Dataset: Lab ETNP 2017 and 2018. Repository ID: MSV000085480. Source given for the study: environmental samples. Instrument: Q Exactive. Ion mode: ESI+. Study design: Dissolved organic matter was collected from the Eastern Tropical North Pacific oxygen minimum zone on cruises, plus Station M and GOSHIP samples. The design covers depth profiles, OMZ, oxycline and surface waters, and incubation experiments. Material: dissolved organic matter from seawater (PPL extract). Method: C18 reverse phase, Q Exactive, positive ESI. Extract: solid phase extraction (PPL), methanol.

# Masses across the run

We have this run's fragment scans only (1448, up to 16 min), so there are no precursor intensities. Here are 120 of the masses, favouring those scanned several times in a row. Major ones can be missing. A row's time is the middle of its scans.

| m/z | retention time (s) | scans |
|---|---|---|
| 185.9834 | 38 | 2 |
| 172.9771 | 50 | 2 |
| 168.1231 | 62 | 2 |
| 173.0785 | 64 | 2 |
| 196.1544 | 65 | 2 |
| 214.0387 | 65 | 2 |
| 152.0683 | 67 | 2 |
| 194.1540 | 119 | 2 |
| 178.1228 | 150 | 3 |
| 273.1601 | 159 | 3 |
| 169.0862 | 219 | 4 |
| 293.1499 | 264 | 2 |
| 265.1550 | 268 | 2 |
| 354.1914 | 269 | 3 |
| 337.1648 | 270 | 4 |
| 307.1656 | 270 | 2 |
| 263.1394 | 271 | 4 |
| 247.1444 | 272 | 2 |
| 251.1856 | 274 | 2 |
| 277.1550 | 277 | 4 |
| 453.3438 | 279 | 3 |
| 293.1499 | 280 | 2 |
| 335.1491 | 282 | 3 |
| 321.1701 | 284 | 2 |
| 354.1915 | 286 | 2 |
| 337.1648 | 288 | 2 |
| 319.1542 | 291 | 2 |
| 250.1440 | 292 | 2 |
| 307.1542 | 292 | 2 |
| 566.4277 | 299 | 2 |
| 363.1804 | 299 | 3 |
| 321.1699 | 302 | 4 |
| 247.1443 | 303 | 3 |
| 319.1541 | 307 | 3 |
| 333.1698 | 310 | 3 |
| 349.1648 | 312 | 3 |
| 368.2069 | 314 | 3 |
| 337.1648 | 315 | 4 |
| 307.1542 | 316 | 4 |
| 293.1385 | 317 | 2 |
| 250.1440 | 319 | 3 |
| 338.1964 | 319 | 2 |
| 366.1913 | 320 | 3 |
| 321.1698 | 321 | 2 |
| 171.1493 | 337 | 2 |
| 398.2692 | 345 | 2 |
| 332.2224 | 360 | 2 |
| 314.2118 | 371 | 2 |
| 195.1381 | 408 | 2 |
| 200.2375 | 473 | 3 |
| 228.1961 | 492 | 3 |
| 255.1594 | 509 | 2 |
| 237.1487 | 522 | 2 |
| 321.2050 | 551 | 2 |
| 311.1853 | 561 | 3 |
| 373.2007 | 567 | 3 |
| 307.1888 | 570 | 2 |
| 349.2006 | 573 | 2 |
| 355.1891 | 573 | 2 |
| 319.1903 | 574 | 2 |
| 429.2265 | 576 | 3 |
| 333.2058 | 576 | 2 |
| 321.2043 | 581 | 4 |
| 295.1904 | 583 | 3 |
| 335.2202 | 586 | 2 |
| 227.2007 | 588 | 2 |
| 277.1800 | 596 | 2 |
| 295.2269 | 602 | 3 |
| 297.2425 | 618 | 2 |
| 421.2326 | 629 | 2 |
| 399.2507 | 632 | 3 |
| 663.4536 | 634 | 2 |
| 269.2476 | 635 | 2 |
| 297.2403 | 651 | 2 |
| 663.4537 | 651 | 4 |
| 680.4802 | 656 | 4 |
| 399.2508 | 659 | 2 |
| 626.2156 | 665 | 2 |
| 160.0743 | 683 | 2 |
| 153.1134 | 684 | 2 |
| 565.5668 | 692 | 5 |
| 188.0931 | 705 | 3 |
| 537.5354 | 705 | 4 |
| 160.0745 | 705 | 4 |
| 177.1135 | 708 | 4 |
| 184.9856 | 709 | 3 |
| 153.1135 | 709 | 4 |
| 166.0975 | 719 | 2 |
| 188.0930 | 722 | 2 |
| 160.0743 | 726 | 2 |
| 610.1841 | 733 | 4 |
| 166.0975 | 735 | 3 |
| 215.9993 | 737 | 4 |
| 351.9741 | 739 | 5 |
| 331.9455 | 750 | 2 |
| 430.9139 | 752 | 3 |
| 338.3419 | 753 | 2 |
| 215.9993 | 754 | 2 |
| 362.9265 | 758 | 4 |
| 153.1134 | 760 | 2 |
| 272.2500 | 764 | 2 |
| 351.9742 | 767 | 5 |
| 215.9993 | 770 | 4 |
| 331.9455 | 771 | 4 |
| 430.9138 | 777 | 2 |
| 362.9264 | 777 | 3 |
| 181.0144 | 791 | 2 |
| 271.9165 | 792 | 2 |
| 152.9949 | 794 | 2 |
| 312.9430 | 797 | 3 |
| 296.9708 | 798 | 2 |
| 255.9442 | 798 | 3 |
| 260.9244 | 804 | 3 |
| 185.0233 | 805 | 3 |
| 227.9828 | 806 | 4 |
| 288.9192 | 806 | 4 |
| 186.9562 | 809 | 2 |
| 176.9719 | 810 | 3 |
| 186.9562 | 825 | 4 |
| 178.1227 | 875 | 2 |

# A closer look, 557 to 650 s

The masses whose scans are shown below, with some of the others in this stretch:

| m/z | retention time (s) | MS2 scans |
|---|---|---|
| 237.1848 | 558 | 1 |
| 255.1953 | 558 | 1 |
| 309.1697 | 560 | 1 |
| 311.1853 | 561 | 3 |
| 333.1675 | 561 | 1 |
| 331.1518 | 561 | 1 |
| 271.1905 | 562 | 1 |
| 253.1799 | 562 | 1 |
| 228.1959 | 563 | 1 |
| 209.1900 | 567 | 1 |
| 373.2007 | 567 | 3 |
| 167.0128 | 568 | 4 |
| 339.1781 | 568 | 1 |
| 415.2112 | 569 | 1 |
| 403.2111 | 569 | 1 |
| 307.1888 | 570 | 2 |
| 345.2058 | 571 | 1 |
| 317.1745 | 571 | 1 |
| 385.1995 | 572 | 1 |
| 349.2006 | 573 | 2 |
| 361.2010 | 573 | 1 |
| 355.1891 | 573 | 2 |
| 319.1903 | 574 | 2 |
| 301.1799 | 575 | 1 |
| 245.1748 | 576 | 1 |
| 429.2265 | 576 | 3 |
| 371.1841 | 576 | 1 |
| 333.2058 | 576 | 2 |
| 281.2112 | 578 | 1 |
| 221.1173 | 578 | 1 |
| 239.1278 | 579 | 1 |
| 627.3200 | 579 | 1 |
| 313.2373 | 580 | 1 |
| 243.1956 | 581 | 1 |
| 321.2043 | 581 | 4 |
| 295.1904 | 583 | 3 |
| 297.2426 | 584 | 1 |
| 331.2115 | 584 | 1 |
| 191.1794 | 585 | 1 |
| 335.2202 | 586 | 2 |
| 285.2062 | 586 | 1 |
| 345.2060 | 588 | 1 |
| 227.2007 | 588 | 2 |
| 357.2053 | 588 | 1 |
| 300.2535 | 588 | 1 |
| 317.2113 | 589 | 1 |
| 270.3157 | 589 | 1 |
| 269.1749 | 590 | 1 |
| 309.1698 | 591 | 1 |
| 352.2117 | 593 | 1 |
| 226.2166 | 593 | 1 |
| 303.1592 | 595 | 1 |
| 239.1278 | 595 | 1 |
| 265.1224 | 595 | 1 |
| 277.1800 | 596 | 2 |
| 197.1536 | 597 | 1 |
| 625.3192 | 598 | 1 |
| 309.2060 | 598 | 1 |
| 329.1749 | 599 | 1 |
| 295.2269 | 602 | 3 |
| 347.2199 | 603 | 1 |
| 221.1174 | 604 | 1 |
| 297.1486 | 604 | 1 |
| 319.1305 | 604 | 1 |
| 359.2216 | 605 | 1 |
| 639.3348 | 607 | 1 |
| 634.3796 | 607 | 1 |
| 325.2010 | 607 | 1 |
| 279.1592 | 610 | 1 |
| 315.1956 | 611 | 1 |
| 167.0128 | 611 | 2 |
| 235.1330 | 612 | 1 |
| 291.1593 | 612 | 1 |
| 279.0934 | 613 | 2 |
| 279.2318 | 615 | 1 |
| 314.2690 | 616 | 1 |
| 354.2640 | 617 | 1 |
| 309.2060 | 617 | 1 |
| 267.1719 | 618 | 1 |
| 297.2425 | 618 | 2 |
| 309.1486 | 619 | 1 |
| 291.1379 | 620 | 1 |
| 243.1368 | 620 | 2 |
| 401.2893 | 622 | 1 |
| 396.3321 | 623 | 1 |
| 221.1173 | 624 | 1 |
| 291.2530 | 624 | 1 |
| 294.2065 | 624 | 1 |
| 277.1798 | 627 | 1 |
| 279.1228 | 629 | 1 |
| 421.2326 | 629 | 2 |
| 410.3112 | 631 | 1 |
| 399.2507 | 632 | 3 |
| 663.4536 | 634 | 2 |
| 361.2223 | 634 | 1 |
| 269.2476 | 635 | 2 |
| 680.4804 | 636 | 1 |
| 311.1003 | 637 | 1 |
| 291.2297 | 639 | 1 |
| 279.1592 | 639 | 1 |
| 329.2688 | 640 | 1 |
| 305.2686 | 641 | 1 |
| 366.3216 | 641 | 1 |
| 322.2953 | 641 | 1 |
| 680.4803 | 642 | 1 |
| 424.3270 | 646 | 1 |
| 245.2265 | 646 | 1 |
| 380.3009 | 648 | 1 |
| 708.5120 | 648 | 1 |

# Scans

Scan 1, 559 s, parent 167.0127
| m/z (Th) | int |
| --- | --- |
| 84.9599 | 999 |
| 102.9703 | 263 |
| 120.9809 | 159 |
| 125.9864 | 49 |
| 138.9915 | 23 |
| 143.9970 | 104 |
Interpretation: Reads as inorganic or metal-containing ion.

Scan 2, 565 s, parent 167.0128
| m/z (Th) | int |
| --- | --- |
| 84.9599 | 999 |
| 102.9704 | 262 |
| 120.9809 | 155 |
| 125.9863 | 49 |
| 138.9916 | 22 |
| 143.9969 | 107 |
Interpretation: Reads as inorganic or metal-containing ion.

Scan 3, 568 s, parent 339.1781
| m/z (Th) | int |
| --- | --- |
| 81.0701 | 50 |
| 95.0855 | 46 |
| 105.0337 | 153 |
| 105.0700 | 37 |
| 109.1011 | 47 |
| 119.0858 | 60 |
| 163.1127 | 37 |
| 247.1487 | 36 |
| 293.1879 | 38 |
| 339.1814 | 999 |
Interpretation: Ranked ion formulas (unconfirmed): C16H28NaO6+ 0.09. Low-mass fragments fit 119.0858 C9H11+, 109.1011 C8H13+, 105.0700 C8H9+, 95.0855 C7H11+, 81.0701 C6H9+.

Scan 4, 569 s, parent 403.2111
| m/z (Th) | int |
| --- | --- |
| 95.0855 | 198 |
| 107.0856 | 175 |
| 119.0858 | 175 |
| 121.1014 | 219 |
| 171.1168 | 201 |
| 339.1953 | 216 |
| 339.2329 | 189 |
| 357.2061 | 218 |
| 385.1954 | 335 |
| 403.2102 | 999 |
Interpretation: Tentative composition C23H31O6+.
Peak assignments:
  95.0855 C7H11+
  107.0856 C8H11+
  119.0858 C9H11+
  121.1014 C9H13+
  171.1168 C13H15+
  339.1953 C22H27O3+ loss of CH2O2 + H2O
  357.2061 C22H29O4+ loss of CH2O2
  403.2102 precursor

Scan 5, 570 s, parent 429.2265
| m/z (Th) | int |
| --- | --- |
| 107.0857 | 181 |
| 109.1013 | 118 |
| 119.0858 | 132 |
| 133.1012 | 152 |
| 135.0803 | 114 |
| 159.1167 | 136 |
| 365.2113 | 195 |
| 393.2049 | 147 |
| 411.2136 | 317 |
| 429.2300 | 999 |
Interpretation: C25H33O6+; most likely C25H32O6 as [M+H]+. No structure assigned.
Peak assignments:
  107.0857 C8H11+
  109.1013 C8H13+
  119.0858 C9H11+
  133.1012 C10H13+
  135.0803 C9H11O+
  159.1167 C12H15+
  365.2113 C24H29O3+ loss of CH2O2 + H2O
  429.2300 precursor

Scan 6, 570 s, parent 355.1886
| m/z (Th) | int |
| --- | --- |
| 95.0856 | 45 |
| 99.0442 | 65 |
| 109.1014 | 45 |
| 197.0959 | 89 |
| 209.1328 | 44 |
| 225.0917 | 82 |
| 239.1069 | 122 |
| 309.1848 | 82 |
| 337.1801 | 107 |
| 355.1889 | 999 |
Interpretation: Composition C20H28NaO4+; not identified further. This ion alone may not settle the call.
Peak assignments:
  95.0856 C7H11+
  99.0442 C5H7O2+
  109.1014 C8H13+
  197.0959 C14H13O+
  209.1328 C16H17+
  355.1889 precursor

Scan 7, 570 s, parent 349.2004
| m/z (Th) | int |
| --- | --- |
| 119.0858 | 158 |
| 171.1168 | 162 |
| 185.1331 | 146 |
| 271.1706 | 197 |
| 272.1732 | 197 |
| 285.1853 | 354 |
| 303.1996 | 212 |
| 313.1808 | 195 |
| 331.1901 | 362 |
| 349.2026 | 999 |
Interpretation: C20H29O5+; most likely C20H28O5 as [M+H]+. No structure assigned.
Peak assignments:
  119.0858 C9H11+
  171.1168 C13H15+
  185.1331 C14H17+
  271.1706 C18H23O2+ loss of C2H6O3
  285.1853 C19H25O2+ loss of CH2O2 + H2O
  313.1808 C20H25O3+ loss of 2 H2O
  331.1901 C20H27O4+ loss of H2O
  349.2026 precursor

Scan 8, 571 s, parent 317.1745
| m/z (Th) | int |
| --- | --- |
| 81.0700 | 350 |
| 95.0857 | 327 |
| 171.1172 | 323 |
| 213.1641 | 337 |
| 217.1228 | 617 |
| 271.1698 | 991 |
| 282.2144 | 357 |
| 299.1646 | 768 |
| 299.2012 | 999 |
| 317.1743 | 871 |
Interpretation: Composition C19H25O4+; not identified further.
Peak assignments:
  81.0700 C6H9+
  95.0857 C7H11+
  171.1172 C13H15+
  213.1641 C16H21+
  217.1228 C14H17O2+
  271.1698 C18H23O2+ loss of CH2O2
  299.1646 C19H23O3+ loss of H2O
  317.1743 precursor
Possible structures for C19H24O4 [M+H]+ (probability):
  gibberellin A9, C=C1CC23CC1CCC2C12CCCC(C)(C(=O)O1)C2C3C(=O)O 0.32
  CC12CCC3C4=C(CCC3(C)C1CCC=C2C(=O)O)COC4=O 0.09
  Nagilactone f, CC(C)C1OC(=O)C=C2C1=CC1OC(=O)C3(C)CCCC2(C)C13 0.05
  other 0.54

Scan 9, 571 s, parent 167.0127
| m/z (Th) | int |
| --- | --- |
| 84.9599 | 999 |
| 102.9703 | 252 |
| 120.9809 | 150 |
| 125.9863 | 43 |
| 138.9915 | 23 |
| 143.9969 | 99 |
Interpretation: Reads as inorganic or metal-containing ion.

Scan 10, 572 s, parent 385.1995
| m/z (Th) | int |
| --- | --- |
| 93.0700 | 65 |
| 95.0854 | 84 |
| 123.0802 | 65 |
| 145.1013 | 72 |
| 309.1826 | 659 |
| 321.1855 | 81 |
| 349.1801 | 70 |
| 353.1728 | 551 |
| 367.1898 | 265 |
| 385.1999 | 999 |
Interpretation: Neutral losses: H2O to 367.1898, CH4O to 353.1728. Low-mass fragments fit 145.1013 C11H13+, 123.0802 C8H11O+, 95.0854 C7H11+, 93.0700 C7H9+.

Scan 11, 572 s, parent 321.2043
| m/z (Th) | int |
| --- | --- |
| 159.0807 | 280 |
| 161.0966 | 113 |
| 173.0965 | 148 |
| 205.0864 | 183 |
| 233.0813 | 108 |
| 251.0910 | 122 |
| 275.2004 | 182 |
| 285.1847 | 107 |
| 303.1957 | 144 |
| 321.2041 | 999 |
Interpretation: Tentative composition C17H30NaO4+. This ion alone may not settle the call.
Peak assignments:
  159.0807 C11H11O+
  161.0966 C11H13O+
  173.0965 C12H13O+
  321.2041 precursor

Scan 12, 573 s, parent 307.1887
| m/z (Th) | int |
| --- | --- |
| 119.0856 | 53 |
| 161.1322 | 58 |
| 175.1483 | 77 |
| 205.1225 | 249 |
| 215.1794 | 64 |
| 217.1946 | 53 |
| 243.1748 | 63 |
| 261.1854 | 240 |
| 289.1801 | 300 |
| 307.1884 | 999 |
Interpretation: Tentative composition C16H28NaO4+. This ion alone may not settle the call.
Peak assignments:
  119.0856 C9H11+
  161.1322 C12H17+
  175.1483 C13H19+
  205.1225 C13H17O2+
  215.1794 C16H23+
  307.1884 precursor

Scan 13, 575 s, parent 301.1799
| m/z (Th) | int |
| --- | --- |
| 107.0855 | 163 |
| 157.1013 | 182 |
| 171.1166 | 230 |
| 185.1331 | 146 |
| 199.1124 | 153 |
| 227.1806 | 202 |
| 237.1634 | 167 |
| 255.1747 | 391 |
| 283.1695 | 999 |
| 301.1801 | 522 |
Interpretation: Level 3: related to the [M+H-2H2O]+ ion of a known compound, C=C1C(=O)OC2C1CCC(C)C(CCC(=O)O)C2(C)O, with +C4H6 (+54.0470 Da). (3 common, 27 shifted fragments) That gives C19H25O3+. The link is tentative.
Peak assignments:
  157.1013 C12H13+
  171.1166 C13H15+
  185.1331 C14H17+
  199.1124 C14H15O+
  227.1806 C17H23+ loss of C2H2O3
  237.1634 C18H21+ loss of CH2O2 + H2O
  255.1747 C18H23O+ loss of CH2O2
  283.1695 C19H23O2+ loss of H2O
  301.1801 precursor

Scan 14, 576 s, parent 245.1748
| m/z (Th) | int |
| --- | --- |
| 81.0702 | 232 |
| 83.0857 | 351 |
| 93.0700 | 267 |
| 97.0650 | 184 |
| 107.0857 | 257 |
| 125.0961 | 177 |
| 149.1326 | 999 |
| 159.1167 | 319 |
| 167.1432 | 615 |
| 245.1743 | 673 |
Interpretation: C13H25O4+; most likely C13H24O4 as [M+H]+. No structure assigned.
Peak assignments:
  81.0702 C6H9+
  83.0857 C6H11+
  93.0700 C7H9+
  97.0650 C6H9O+
  107.0857 C8H11+
  125.0961 C8H13O+
  149.1326 C11H17+
  159.1167 C12H15+
  167.1432 C11H19O+ loss of C2H6O3
  245.1743 precursor
Possible structures for C13H24O4 [M+H]+ (probability):
  12-methoxy-12-oxododecanoic acid, COC(=O)CCCCCCCCCCC(=O)O 0.09
  Brassylic acid, O=C(O)CCCCCCCCCCCC(=O)O 0.03
  other 0.88

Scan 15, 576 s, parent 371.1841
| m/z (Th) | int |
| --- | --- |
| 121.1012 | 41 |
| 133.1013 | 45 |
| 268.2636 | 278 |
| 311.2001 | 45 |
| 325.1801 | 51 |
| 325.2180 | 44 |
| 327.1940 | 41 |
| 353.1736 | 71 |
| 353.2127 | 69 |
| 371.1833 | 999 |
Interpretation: Composition C20H28NaO5+; not identified further. This ion alone may not settle the call.

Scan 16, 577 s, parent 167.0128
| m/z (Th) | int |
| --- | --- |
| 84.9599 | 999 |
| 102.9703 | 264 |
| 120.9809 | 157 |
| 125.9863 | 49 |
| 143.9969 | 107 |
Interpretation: Reads as inorganic or metal-containing ion.

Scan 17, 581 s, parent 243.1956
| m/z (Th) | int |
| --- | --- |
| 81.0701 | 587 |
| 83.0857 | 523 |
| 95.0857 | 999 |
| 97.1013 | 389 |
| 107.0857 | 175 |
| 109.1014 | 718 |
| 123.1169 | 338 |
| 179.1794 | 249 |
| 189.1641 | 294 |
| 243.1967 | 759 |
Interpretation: Level 3: related to the [M+H-H2O]+ ion of Brassylic acid, O=C(O)CCCCCCCCCCCC(=O)O, with +CH4 (+16.0313 Da). (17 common, 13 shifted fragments) That gives C14H27O3+. The link is tentative.
Peak assignments:
  81.0701 C6H9+
  83.0857 C6H11+
  95.0857 C7H11+
  97.1013 C7H13+
  107.0857 C8H11+
  109.1014 C8H13+
  123.1169 C9H15+
  179.1794 C13H23+ loss of CH2O2 + H2O
  189.1641 C14H21+ loss of 3 H2O
  243.1967 precursor

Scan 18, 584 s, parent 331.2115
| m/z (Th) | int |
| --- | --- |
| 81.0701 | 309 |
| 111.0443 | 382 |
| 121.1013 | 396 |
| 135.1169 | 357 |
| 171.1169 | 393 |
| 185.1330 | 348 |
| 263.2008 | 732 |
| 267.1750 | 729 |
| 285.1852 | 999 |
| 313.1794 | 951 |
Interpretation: C17H31O6+; most likely C17H30O6 as [M+H]+. No structure assigned. Likely class: Fatty Acyls. A better scan would help confirm this.
Peak assignments:
  81.0701 C6H9+
  111.0443 C6H7O2+
  121.1013 C9H13+
  135.1169 C10H15+
  171.1169 C13H15+
  185.1330 C14H17+

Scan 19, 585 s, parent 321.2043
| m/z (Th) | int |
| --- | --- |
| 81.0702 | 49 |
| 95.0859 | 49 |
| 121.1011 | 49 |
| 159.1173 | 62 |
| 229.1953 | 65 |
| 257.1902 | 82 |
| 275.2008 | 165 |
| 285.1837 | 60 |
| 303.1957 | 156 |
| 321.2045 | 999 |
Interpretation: Composition C17H30NaO4+; not identified further. This ion alone may not settle the call.
Peak assignments:
  81.0702 C6H9+
  95.0859 C7H11+
  121.1011 C9H13+
  159.1173 C12H15+
  229.1953 C17H25+
  321.2045 precursor

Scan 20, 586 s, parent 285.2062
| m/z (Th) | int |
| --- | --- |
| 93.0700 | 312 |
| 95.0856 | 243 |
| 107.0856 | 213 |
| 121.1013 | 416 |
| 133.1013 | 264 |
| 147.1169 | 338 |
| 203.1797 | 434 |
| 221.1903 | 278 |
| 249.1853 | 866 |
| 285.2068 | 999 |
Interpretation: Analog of 8-hydroxy-8-(3-octyloxiran-2-yl)octanoic acid (CCCCCCCCC1OC1C(O)CCCCCCC(=O)O); mass difference -30.0470, -C2H6. (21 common, 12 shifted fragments) So [M+H]+ of C16H28O4. The link is tentative.
Peak assignments:
  93.0700 C7H9+
  95.0856 C7H11+
  107.0856 C8H11+
  121.1013 C9H13+
  147.1169 C11H15+
  203.1797 C15H23+
  221.1903 C15H25O+ loss of CH2O2 + H2O
  249.1853 C16H25O2+ loss of 2 H2O
  285.2068 precursor

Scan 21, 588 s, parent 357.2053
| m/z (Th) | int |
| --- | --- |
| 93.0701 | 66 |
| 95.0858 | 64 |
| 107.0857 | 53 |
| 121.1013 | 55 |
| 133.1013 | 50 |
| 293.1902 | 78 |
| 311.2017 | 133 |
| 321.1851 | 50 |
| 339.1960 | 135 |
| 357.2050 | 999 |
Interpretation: Tentative composition C22H29O4+.
Peak assignments:
  93.0701 C7H9+
  95.0858 C7H11+
  107.0857 C8H11+
  121.1013 C9H13+
  133.1013 C10H13+
  293.1902 C21H25O+ loss of CH2O2 + H2O
  311.2017 C21H27O2+ loss of CH2O2
  321.1851 C22H25O2+ loss of 2 H2O
  339.1960 C22H27O3+ loss of H2O
  357.2050 precursor

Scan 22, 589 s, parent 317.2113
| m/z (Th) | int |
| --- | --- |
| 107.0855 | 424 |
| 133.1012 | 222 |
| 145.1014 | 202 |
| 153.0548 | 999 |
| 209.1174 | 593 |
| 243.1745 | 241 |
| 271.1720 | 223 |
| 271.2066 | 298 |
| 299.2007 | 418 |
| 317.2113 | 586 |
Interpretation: Composition C20H29O3+; not identified further.
Peak assignments:
  107.0855 C8H11+
  133.1012 C10H13+
  145.1014 C11H13+
  153.0548 C8H9O3+
  209.1174 C12H17O3+
  243.1745 C17H23O+ loss of C3H6O2
  271.2066 C19H27O+ loss of CH2O2
  299.2007 C20H27O2+ loss of H2O
  317.2113 precursor

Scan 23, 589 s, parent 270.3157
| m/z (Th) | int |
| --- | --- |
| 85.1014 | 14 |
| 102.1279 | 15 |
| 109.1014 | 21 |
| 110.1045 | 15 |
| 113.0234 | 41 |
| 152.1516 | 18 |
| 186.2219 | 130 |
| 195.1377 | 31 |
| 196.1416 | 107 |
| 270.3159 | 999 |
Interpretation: Composition C18H40N+; not identified further. A better scan would help confirm this.

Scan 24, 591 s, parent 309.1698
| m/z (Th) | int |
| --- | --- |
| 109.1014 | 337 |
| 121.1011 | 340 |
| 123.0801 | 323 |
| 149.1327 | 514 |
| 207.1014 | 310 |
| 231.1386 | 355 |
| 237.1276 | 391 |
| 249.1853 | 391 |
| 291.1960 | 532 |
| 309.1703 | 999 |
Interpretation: Composition C17H25O5+; not identified further. This ion alone may not settle the call.
Peak assignments:
  109.1014 C8H13+
  121.1011 C9H13+
  123.0801 C8H11O+
  149.1327 C11H17+
  207.1014 C12H15O3+
  231.1386 C15H19O2+ loss of C2H6O3
  237.1276 C17H17O+
  309.1703 precursor

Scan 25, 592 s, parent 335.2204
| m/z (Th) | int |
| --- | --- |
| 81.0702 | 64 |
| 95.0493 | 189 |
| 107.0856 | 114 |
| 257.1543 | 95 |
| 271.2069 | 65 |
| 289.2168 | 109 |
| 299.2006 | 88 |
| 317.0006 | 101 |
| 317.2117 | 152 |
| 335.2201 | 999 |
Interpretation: Tentative composition C20H31O4+. A better scan would help confirm this.
Peak assignments:
  81.0702 C6H9+
  95.0493 C6H7O+
  107.0856 C8H11+
  257.1543 C17H21O2+
  271.2069 C19H27O+ loss of CH2O2 + H2O
  289.2168 C19H29O2+ loss of CH2O2
  299.2006 C20H27O2+ loss of 2 H2O
  317.2117 C20H29O3+ loss of H2O
  335.2201 precursor

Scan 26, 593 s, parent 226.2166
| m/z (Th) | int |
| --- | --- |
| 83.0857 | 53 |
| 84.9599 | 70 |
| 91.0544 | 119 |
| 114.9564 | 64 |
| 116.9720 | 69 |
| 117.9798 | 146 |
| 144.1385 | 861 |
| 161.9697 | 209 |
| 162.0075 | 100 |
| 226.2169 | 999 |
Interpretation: C14H28NO+; most likely C14H27NO as [M+H]+. No structure assigned.
Peak assignments:
  83.0857 C6H11+
  91.0544 C7H7+
  144.1385 C8H18NO+ loss of C6H10
  226.2169 precursor
Possible structures for C14H27NO [M+H]+ (probability):
  N-cyclohexyloctanamide, CCCCCCCC(=O)NC1CCCCC1 0.09
  N-cyclohexyl-N-methylheptanamide, CCCCCCC(=O)N(C)C1CCCCC1 0.04
  other 0.87

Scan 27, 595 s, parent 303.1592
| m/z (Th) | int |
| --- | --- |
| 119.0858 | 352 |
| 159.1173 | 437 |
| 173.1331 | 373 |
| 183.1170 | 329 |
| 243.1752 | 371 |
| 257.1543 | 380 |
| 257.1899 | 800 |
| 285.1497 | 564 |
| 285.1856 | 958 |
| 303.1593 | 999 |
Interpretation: Composition C18H23O4+; not identified further.
Peak assignments:
  119.0858 C9H11+
  159.1173 C12H15+
  173.1331 C13H17+
  183.1170 C14H15+
  257.1543 C17H21O2+ loss of CH2O2
  285.1497 C18H21O3+ loss of H2O
  303.1593 precursor

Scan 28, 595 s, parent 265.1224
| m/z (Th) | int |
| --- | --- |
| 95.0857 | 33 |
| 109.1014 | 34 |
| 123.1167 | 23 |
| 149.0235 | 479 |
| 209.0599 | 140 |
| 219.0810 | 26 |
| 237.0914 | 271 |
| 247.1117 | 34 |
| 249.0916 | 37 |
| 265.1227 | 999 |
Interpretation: C18H17O2+; most likely C18H16O2 as [M+H]+. No structure assigned.

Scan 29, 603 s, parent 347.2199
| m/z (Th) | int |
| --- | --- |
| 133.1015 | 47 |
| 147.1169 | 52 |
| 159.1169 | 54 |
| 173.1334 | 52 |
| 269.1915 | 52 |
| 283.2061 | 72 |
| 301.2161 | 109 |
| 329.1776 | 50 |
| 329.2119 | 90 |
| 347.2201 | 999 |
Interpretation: C19H32NaO4+; most likely C19H32O4 as [M+Na]+. No structure assigned. A better scan would help confirm this.
Peak assignments:
  133.1015 C10H13+
  147.1169 C11H15+
  159.1169 C12H15+
  173.1334 C13H17+
  347.2201 precursor

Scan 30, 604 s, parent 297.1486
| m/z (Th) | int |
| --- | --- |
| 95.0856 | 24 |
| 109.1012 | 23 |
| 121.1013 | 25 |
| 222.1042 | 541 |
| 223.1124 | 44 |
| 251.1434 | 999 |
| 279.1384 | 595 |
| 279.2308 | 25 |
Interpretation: Composition C19H21O3+; not identified further.
Peak assignments:
  222.1042 C16H14O+•
  223.1124 C16H15O+ loss of C3H6O2
  251.1434 C18H19O+ loss of CH2O2
  279.1384 C19H19O2+ loss of H2O

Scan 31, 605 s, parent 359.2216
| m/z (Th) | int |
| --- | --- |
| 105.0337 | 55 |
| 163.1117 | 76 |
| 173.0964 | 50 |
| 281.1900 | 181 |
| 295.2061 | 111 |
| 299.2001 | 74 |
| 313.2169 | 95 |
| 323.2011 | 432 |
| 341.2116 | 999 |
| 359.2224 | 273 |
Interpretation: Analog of hydroxyprogesterone (CC(=O)C1(O)CCC2C3CCC4=CC(=O)CCC4(C)C3CCC21C); mass difference +27.9949, +CO. (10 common, 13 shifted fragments) Ion C22H31O4+, neutral C22H30O4. The formula is firmer than the structure.
Peak assignments:
  163.1117 C11H15O+
  173.0964 C12H13O+
  281.1900 C20H25O+ loss of C2H6O3
  295.2061 C21H27O+ loss of CH2O2 + H2O
  299.2001 C20H27O2+ loss of C2H4O2
  313.2169 C21H29O2+ loss of CH2O2
  323.2011 C22H27O2+ loss of 2 H2O
  341.2116 C22H29O3+ loss of H2O
  359.2224 precursor

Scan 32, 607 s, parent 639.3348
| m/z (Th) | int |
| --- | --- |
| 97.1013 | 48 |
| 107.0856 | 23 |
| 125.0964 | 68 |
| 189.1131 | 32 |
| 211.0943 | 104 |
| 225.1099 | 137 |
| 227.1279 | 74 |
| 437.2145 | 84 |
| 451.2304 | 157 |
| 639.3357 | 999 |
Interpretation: C31H52NaO12+; most likely C31H52O12 as [M+Na]+. No structure assigned.
Peak assignments:
  97.1013 C7H13+
  107.0856 C8H11+
  125.0964 C8H13O+
  189.1131 C9H17O4+
  211.0943 C9H16NaO4+
  225.1099 C10H18NaO4+
  227.1279 C12H19O4+
  437.2145 C21H34NaO8+
  451.2304 C22H36NaO8+
  639.3357 precursor

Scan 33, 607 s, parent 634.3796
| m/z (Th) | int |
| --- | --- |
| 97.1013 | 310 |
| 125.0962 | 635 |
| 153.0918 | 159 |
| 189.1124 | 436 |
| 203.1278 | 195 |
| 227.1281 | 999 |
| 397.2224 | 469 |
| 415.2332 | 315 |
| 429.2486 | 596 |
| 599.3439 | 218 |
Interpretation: Comes out with scan 32, and together they fit one molecule, C31H52O12, as [M+Na]+ there and [M+NH4]+ here. So this ion is probably C31H56NO12+.
Peak assignments:
  97.1013 C7H13+
  125.0962 C8H13O+
  153.0918 C9H13O2+
  189.1124 C9H17O4+
  203.1278 C10H19O4+
  227.1281 C12H19O4+
  397.2224 C21H33O7+
  415.2332 C21H35O8+
  429.2486 C22H37O8+
  599.3439 C31H51O11+ loss of H2O + NH3

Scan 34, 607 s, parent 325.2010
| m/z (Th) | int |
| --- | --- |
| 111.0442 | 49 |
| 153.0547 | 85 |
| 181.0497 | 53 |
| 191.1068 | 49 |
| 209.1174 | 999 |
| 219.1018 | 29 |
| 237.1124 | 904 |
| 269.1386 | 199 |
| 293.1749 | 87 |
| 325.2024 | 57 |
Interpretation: Tentative composition C18H29O5+.
Peak assignments:
  111.0442 C6H7O2+
  153.0547 C8H9O3+
  181.0497 C9H9O4+
  191.1068 C12H15O2+
  209.1174 C12H17O3+
  237.1124 C13H17O4+ loss of C5H12O
  269.1386 C14H21O5+ loss of C4H8
  293.1749 C17H25O4+ loss of CH4O
  325.2024 precursor

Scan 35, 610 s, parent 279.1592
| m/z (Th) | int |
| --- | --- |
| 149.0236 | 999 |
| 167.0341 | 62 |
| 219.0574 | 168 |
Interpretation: Likely Dibutyl phthalate, CCCCOC(=O)c1ccccc1C(=O)OCCCC or a close isomer (C16H22O4, [M+H]+).
Peak assignments:
  149.0236 C8H5O3+
  167.0341 C8H7O4+

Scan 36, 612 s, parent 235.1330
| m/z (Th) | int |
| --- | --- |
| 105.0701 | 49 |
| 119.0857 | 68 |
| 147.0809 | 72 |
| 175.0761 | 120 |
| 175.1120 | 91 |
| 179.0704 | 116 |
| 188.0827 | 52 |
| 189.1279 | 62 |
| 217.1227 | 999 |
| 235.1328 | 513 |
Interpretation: Composition C14H19O3+; not identified further.
Peak assignments:
  105.0701 C8H9+
  119.0857 C9H11+
  147.0809 C10H11O+ loss of C4H8O2
  175.0761 C11H11O2+ loss of C3H8O
  175.1120 C12H15O+ loss of C2H4O2
  179.0704 C10H11O3+ loss of C4H8
  189.1279 C13H17O+ loss of CH2O2
  217.1227 C14H17O2+ loss of H2O
  235.1328 precursor

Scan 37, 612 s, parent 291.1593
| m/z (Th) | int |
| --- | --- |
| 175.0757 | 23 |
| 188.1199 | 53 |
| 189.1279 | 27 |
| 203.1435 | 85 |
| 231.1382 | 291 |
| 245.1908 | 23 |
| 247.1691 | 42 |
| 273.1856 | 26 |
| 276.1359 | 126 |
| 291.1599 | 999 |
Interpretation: C17H23O4+; most likely C17H22O4 as [M+H]+. No structure assigned.
Peak assignments:
  175.0757 C11H11O2+
  188.1199 C13H16O+•
  189.1279 C13H17O+
  203.1435 C14H19O+ loss of C3H4O3
  231.1382 C15H19O2+ loss of C2H4O2
  247.1691 C16H23O2+ loss of CO2
  276.1359 C16H20O4+•
  291.1599 precursor

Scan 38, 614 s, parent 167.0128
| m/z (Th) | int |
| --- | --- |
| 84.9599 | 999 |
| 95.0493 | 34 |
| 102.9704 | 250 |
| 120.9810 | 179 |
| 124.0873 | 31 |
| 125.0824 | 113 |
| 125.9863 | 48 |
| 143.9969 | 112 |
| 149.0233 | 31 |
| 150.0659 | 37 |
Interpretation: Reads as inorganic or metal-containing ion.

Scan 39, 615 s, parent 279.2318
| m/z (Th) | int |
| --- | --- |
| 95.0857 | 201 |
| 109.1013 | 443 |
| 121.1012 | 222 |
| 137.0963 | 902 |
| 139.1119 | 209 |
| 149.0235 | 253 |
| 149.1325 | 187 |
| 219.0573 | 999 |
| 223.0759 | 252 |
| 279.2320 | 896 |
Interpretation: Composition C18H31O2+; not identified further.
Peak assignments:
  95.0857 C7H11+
  109.1013 C8H13+
  121.1012 C9H13+
  137.0963 C9H13O+
  139.1119 C9H15O+
  149.1325 C11H17+
  279.2320 precursor

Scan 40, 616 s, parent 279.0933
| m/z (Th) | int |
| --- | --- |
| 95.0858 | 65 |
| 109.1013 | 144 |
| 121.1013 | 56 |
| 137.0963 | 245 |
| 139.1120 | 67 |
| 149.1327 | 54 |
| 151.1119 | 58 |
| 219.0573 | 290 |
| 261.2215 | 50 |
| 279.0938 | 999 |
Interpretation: Composition C18H16OP+; not identified further. A better scan would help confirm this.

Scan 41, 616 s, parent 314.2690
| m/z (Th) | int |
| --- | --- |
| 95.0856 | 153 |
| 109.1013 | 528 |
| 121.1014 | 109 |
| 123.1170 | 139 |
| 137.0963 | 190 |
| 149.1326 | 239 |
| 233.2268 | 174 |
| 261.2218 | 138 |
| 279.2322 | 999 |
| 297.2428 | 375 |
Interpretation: Composition C18H36NO3+; not identified further.
Peak assignments:
  95.0856 C7H11+
  109.1013 C8H13+
  121.1014 C9H13+
  123.1170 C9H15+
  137.0963 C9H13O+
  149.1326 C11H17+
  233.2268 C17H29+
  261.2218 C18H29O+ loss of 2 H2O + NH3
  279.2322 C18H31O2+ loss of H2O + NH3
  297.2428 C18H33O3+ loss of NH3

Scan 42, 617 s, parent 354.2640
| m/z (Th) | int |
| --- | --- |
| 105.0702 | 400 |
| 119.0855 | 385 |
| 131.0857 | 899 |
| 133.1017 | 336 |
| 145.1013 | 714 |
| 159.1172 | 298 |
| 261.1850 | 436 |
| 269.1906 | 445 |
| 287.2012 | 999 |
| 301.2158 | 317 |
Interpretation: C20H36NO4+; most likely C20H32O4 as [M+NH4]+. No structure assigned.
Peak assignments:
  105.0702 C8H9+
  119.0855 C9H11+
  131.0857 C10H11+
  133.1017 C10H13+
  145.1013 C11H13+
  159.1172 C12H15+
  261.1850 C17H25O2+
  269.1906 C19H25O+
  287.2012 C19H27O2+
  301.2158 C20H29O2+ loss of 2 H2O + NH3

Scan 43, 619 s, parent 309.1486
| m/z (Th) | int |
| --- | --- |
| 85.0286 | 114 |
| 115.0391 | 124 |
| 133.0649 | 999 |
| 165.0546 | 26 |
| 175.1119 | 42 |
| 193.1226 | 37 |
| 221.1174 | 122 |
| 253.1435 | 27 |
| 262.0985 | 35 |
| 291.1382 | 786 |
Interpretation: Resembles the [M+H-H2O]+ spectrum of Enterolactone (O=C1OCC(Cc2cccc(O)c2)C1Cc1cccc(O)c1, m/z 281.1172); the precursor differs by +C2H4. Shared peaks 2, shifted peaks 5. That gives C20H21O3+. The link is tentative.
Peak assignments:
  133.0649 C9H9O+
  221.1174 C13H17O3+ loss of C7H4
  291.1382 C20H19O2+ loss of H2O

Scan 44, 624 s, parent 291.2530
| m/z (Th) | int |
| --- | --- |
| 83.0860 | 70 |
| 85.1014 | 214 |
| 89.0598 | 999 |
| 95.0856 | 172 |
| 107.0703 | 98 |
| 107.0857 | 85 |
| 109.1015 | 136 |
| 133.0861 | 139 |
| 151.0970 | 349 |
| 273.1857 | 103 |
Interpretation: C16H35O4+; most likely C16H34O4 as [M+H]+. No structure assigned.
Peak assignments:
  83.0860 C6H11+
  85.1014 C6H13+
  95.0856 C7H11+
  107.0703 C4H11O3+
  107.0857 C8H11+
  109.1015 C8H13+
  151.0970 C6H15O4+

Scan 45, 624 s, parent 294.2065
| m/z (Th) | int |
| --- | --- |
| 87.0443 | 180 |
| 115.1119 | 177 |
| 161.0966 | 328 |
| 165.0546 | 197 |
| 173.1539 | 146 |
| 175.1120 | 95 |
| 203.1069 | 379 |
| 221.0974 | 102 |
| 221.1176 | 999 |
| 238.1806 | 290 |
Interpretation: Composition C17H28NO3+; not identified further.
Peak assignments:
  87.0443 C4H7O2+
  115.1119 C7H15O+
  161.0966 C11H13O+
  165.0546 C9H9O3+
  173.1539 C10H21O2+
  175.1120 C12H15O+
  221.1176 C13H17O3+ loss of C4H11N
  238.1806 C14H24NO2+ loss of C3H4O

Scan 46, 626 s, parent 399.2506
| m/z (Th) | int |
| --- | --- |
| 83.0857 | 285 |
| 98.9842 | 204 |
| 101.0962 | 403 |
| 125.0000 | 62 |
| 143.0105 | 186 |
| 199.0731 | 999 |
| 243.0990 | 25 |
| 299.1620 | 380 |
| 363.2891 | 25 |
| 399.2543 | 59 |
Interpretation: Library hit: Tri(butoxyethyl)phosphate; C18H39O7P; [M+H]+; CCCCOCCOP(=O)(OCCOCCCC)OCCOCCCC.
Peak assignments:
  83.0857 C6H11+
  98.9842 H4O4P+
  101.0962 C6H13O+ (piece *CCOCCCC)
  125.0000 C2H6O4P+
  143.0105 C2H8O5P+
  199.0731 C6H16O5P+
  243.0990 C8H20O6P+
  299.1620 C12H28O6P+ (piece *OP(=O)(OCCOCCCC)OCCOCCCC)
  399.2543 precursor

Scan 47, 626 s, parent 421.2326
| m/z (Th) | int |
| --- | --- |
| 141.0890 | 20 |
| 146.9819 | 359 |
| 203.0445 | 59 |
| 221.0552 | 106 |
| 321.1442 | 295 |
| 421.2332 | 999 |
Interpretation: Elutes with scan 46, and the two masses fit one molecule, C18H39O7P, as [M+H]+ there and [M+Na]+ here. The ion is then C18H39NaO7P+.
Peak assignments:
  141.0890 C6H14NaO2+
  146.9819 C2H5NaO4P+
  203.0445 C6H13NaO4P+
  221.0552 C6H15NaO5P+
  321.1442 C12H27NaO6P+
  421.2332 precursor
Possible structures for C18H39O7P [M+Na]+ (probability):
  Tri(butoxyethyl)phosphate, CCCCOCCOP(=O)(OCCOCCCC)OCCOCCCC 0.17
  other 0.83

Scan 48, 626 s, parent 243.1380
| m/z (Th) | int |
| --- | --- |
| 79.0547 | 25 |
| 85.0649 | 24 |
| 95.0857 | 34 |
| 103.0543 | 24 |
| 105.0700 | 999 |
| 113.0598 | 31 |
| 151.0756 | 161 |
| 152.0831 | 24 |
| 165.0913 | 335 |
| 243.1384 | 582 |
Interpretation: Composition C16H19O2+; not identified further.
Peak assignments:
  105.0700 C8H9+
  151.0756 C9H11O2+ loss of C7H8
  165.0913 C10H13O2+ loss of C6H6
  243.1384 precursor

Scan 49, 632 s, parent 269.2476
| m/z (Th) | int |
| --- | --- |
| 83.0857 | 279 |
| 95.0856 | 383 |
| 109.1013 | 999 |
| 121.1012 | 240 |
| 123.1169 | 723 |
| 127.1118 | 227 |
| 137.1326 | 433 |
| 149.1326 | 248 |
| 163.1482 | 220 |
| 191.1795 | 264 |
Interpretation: C17H33O2+; most likely C17H32O2 as [M+H]+. No structure assigned.
Peak assignments:
  83.0857 C6H11+
  95.0856 C7H11+
  109.1013 C8H13+
  121.1012 C9H13+
  123.1169 C9H15+
  127.1118 C8H15O+
  137.1326 C10H17+
  191.1795 C14H23+

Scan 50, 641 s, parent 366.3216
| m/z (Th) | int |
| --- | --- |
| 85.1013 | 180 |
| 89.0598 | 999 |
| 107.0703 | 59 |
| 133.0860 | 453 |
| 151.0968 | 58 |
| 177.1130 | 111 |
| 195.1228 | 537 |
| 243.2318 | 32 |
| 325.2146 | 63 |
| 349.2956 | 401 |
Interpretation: C19H44NO5+; most likely C19H40O5 as [M+NH4]+. No structure assigned.
Peak assignments:
  85.1013 C6H13+
  107.0703 C4H11O3+
  151.0968 C6H15O4+
  195.1228 C8H19O5+
  349.2956 C19H41O5+ loss of NH3
Possible structures for C19H40O5 [M+NH4]+ (probability):
  2-[2-[2-(2-undecoxyethoxy)ethoxy]ethoxy]ethanol, CCCCCCCCCCCOCCOCCOCCOCCO 0.49
  other 0.51

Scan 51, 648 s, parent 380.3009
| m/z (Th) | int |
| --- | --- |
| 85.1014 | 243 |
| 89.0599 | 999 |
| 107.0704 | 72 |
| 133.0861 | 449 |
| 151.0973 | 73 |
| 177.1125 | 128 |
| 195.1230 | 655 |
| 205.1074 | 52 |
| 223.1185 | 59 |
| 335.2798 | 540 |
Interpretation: C19H42NO6+; most likely C19H38O6 as [M+NH4]+. No structure assigned.
Peak assignments:
  85.1014 C6H13+
  89.0599 C4H9O2+
  107.0704 C4H11O3+
  133.0861 C6H13O3+
  151.0973 C6H15O4+
  177.1125 C8H17O4+
  195.1230 C8H19O5+
  205.1074 C9H17O5+
  223.1185 C9H19O6+
  335.2798 C18H39O5+ loss of CH3NO
Possible structures for C19H38O6 [M+NH4]+ (probability):
  CCCCCCCCCCOCCOCCOCCOCCOC=O (in silico) 0.18
  other 0.82

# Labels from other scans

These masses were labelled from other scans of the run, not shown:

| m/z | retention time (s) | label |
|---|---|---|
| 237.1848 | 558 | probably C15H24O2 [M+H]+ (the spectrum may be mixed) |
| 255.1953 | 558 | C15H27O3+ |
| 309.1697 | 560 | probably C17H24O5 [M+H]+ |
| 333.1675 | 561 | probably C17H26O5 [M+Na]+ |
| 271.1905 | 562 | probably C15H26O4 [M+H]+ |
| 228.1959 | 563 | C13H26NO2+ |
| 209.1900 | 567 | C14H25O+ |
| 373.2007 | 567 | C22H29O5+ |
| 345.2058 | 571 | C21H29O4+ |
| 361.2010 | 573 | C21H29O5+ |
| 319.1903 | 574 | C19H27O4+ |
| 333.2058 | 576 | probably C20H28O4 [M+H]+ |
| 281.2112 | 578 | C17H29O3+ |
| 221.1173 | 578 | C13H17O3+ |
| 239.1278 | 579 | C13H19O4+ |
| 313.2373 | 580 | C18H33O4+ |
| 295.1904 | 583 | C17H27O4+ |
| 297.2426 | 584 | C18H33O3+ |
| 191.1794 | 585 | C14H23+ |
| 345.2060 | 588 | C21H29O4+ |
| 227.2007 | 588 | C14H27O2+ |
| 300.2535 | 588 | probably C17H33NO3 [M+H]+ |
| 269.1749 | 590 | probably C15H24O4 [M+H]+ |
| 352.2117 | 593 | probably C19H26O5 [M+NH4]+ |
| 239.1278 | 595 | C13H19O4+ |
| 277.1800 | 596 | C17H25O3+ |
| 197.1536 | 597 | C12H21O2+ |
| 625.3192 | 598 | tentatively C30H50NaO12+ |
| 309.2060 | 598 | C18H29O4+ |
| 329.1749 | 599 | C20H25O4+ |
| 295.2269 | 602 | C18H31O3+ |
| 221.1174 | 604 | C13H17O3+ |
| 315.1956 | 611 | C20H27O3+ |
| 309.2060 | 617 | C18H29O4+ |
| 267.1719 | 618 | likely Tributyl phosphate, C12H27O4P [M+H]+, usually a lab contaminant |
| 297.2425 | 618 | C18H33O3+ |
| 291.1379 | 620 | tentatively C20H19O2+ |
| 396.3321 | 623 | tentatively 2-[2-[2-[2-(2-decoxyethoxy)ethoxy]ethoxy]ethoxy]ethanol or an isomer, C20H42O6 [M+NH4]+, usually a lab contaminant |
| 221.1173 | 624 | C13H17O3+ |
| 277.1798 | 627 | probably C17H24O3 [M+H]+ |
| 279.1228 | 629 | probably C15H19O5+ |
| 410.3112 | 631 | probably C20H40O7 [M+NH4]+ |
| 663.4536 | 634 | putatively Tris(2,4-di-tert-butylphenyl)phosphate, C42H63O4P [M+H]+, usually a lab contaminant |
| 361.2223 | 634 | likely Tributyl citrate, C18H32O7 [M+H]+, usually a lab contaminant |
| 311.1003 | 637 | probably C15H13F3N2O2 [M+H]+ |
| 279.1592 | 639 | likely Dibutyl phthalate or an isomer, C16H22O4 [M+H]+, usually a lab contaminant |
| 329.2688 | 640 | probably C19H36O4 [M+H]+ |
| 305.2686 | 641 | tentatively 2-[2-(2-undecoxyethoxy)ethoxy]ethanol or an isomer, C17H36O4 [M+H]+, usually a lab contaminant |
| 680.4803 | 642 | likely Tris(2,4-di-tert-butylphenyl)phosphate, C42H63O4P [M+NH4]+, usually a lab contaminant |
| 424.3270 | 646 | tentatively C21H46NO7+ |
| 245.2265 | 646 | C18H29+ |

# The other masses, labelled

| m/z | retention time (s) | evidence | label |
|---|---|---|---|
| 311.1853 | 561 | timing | probably [M+H]+ of the molecule that gives 333.1675 (C17H26O5) |
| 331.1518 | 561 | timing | probably [M+Na]+ of the molecule that gives 309.1697 (C17H24O5) |
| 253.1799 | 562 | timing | probably [M+H-H2O]+ of the molecule that gives 271.1905 (C15H26O4) |
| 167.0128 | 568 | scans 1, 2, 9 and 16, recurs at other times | probably an inorganic or metal-containing ion (perhaps background, or a peak's tail) |
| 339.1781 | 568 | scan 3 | unknown |
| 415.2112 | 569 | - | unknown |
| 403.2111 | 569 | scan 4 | tentatively C23H31O6+ |
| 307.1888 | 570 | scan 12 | tentatively C16H28NaO4+ |
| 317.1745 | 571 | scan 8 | C19H25O4+ |
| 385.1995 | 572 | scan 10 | unknown |
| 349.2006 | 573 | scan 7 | probably C20H28O5 [M+H]+ |
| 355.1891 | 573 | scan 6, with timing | probably [M+Na]+ of the molecule that gives 333.2058 (C20H28O4) |
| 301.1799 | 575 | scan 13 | C19H25O3+ |
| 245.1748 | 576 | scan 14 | probably C13H24O4 [M+H]+ |
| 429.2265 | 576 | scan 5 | probably C25H32O6 [M+H]+ |
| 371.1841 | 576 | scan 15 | probably C20H28NaO5+ |
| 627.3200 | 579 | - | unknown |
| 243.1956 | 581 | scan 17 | C14H27O3+ |
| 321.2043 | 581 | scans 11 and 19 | tentatively C17H30NaO4+ |
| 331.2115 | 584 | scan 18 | probably C17H30O6 [M+H]+ |
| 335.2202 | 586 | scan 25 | tentatively C20H31O4+ |
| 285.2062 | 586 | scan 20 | probably C16H28O4 [M+H]+ |
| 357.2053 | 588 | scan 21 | tentatively C22H29O4+ |
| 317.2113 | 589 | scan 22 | C20H29O3+ |
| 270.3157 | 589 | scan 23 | probably C18H40N+ |
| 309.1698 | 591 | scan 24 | probably C17H25O5+ |
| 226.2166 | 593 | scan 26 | probably C14H27NO [M+H]+ |
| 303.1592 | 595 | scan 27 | C18H23O4+ |
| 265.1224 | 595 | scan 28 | probably C18H16O2 [M+H]+ |
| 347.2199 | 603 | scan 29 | probably C19H32O4 [M+Na]+ |
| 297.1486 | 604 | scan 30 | C19H21O3+ |
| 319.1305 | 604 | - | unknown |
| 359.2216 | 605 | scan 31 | C22H31O4+ |
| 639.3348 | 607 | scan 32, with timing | probably [M+Na]+ of the molecule that gives 634.3796 (C31H52O12) |
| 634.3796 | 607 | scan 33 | probably C31H52O12 [M+NH4]+ |
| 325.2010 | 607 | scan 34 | tentatively C18H29O5+ |
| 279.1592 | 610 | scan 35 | likely Dibutyl phthalate or an isomer, C16H22O4 [M+H]+, usually a lab contaminant |
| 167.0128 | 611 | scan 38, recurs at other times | probably an inorganic or metal-containing ion (perhaps background, or a peak's tail) |
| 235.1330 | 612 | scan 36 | C14H19O3+ |
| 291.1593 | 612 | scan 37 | probably C17H22O4 [M+H]+ |
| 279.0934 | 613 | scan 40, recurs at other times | probably C18H16OP+ (perhaps background, or a peak's tail) |
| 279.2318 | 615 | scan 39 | C18H31O2+ |
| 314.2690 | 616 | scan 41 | C18H36NO3+ |
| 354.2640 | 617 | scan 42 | probably C20H32O4 [M+NH4]+ |
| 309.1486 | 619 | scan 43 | C20H21O3+ |
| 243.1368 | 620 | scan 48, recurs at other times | C16H19O2+ (perhaps background, or a peak's tail) |
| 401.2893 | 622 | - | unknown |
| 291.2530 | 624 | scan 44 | probably C16H34O4 [M+H]+ |
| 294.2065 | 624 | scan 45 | C17H28NO3+ |
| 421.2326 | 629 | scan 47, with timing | probably [M+Na]+ of the molecule that gives 399.2507 (putatively Tri(butoxyethyl)phosphate), usually a lab contaminant |
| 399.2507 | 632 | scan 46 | putatively Tri(butoxyethyl)phosphate, C18H39O7P [M+H]+, usually a lab contaminant |
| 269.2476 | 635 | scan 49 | probably C17H32O2 [M+H]+ |
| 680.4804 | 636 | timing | probably [M+NH4]+ of the molecule that gives 663.4536 (putatively Tris(2,4-di-tert-butylphenyl)phosphate), usually a lab contaminant |
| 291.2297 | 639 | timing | probably [M+Na]+ of the molecule that gives 269.2476 (C17H32O2) |
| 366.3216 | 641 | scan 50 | probably C19H40O5 [M+NH4]+ |
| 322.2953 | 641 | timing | probably [M+NH4]+ of the molecule that gives 305.2686 (tentatively 2-[2-(2-undecoxyethoxy)ethoxy]ethanol or an isomer), usually a lab contaminant |
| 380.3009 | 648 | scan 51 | probably C19H38O6 [M+NH4]+ |
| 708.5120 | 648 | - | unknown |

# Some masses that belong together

- At 560 s, 2 masses probably come from one molecule, C17H24O5: 309.1697 [M+H]+ and 331.1518 [M+Na]+.
- At 561 s, 2 masses probably come from one molecule, C17H26O5: 333.1675 [M+Na]+ and 311.1853 [M+H]+.
- At 562 s, 2 masses probably come from one molecule, C15H26O4: 271.1905 [M+H]+ and 253.1799 [M+H-H2O]+.
- At 576 s, 2 masses probably come from one molecule, C20H28O4: 333.2058 [M+H]+ and 355.1891 [M+Na]+.
- At 607 s, 2 masses probably come from one molecule, C31H52O12: 634.3796 [M+NH4]+ and 639.3348 [M+Na]+.
- At 632 s, 2 masses probably come from one molecule, putatively Tri(butoxyethyl)phosphate (C18H39O7P), usually a lab contaminant: 399.2507 [M+H]+ and 421.2326 [M+Na]+.
- At 634 s, 2 masses probably come from one molecule, putatively Tris(2,4-di-tert-butylphenyl)phosphate (C42H63O4P), usually a lab contaminant: 663.4536 [M+H]+ and 680.4804 [M+NH4]+.
- At 635 s, 2 masses probably come from one molecule, C17H32O2: 269.2476 [M+H]+ and 291.2297 [M+Na]+.
- At 641 s, 2 masses probably come from one molecule, tentatively 2-[2-(2-undecoxyethoxy)ethoxy]ethanol or an isomer (C17H36O4), usually a lab contaminant: 305.2686 [M+H]+ and 322.2953 [M+NH4]+.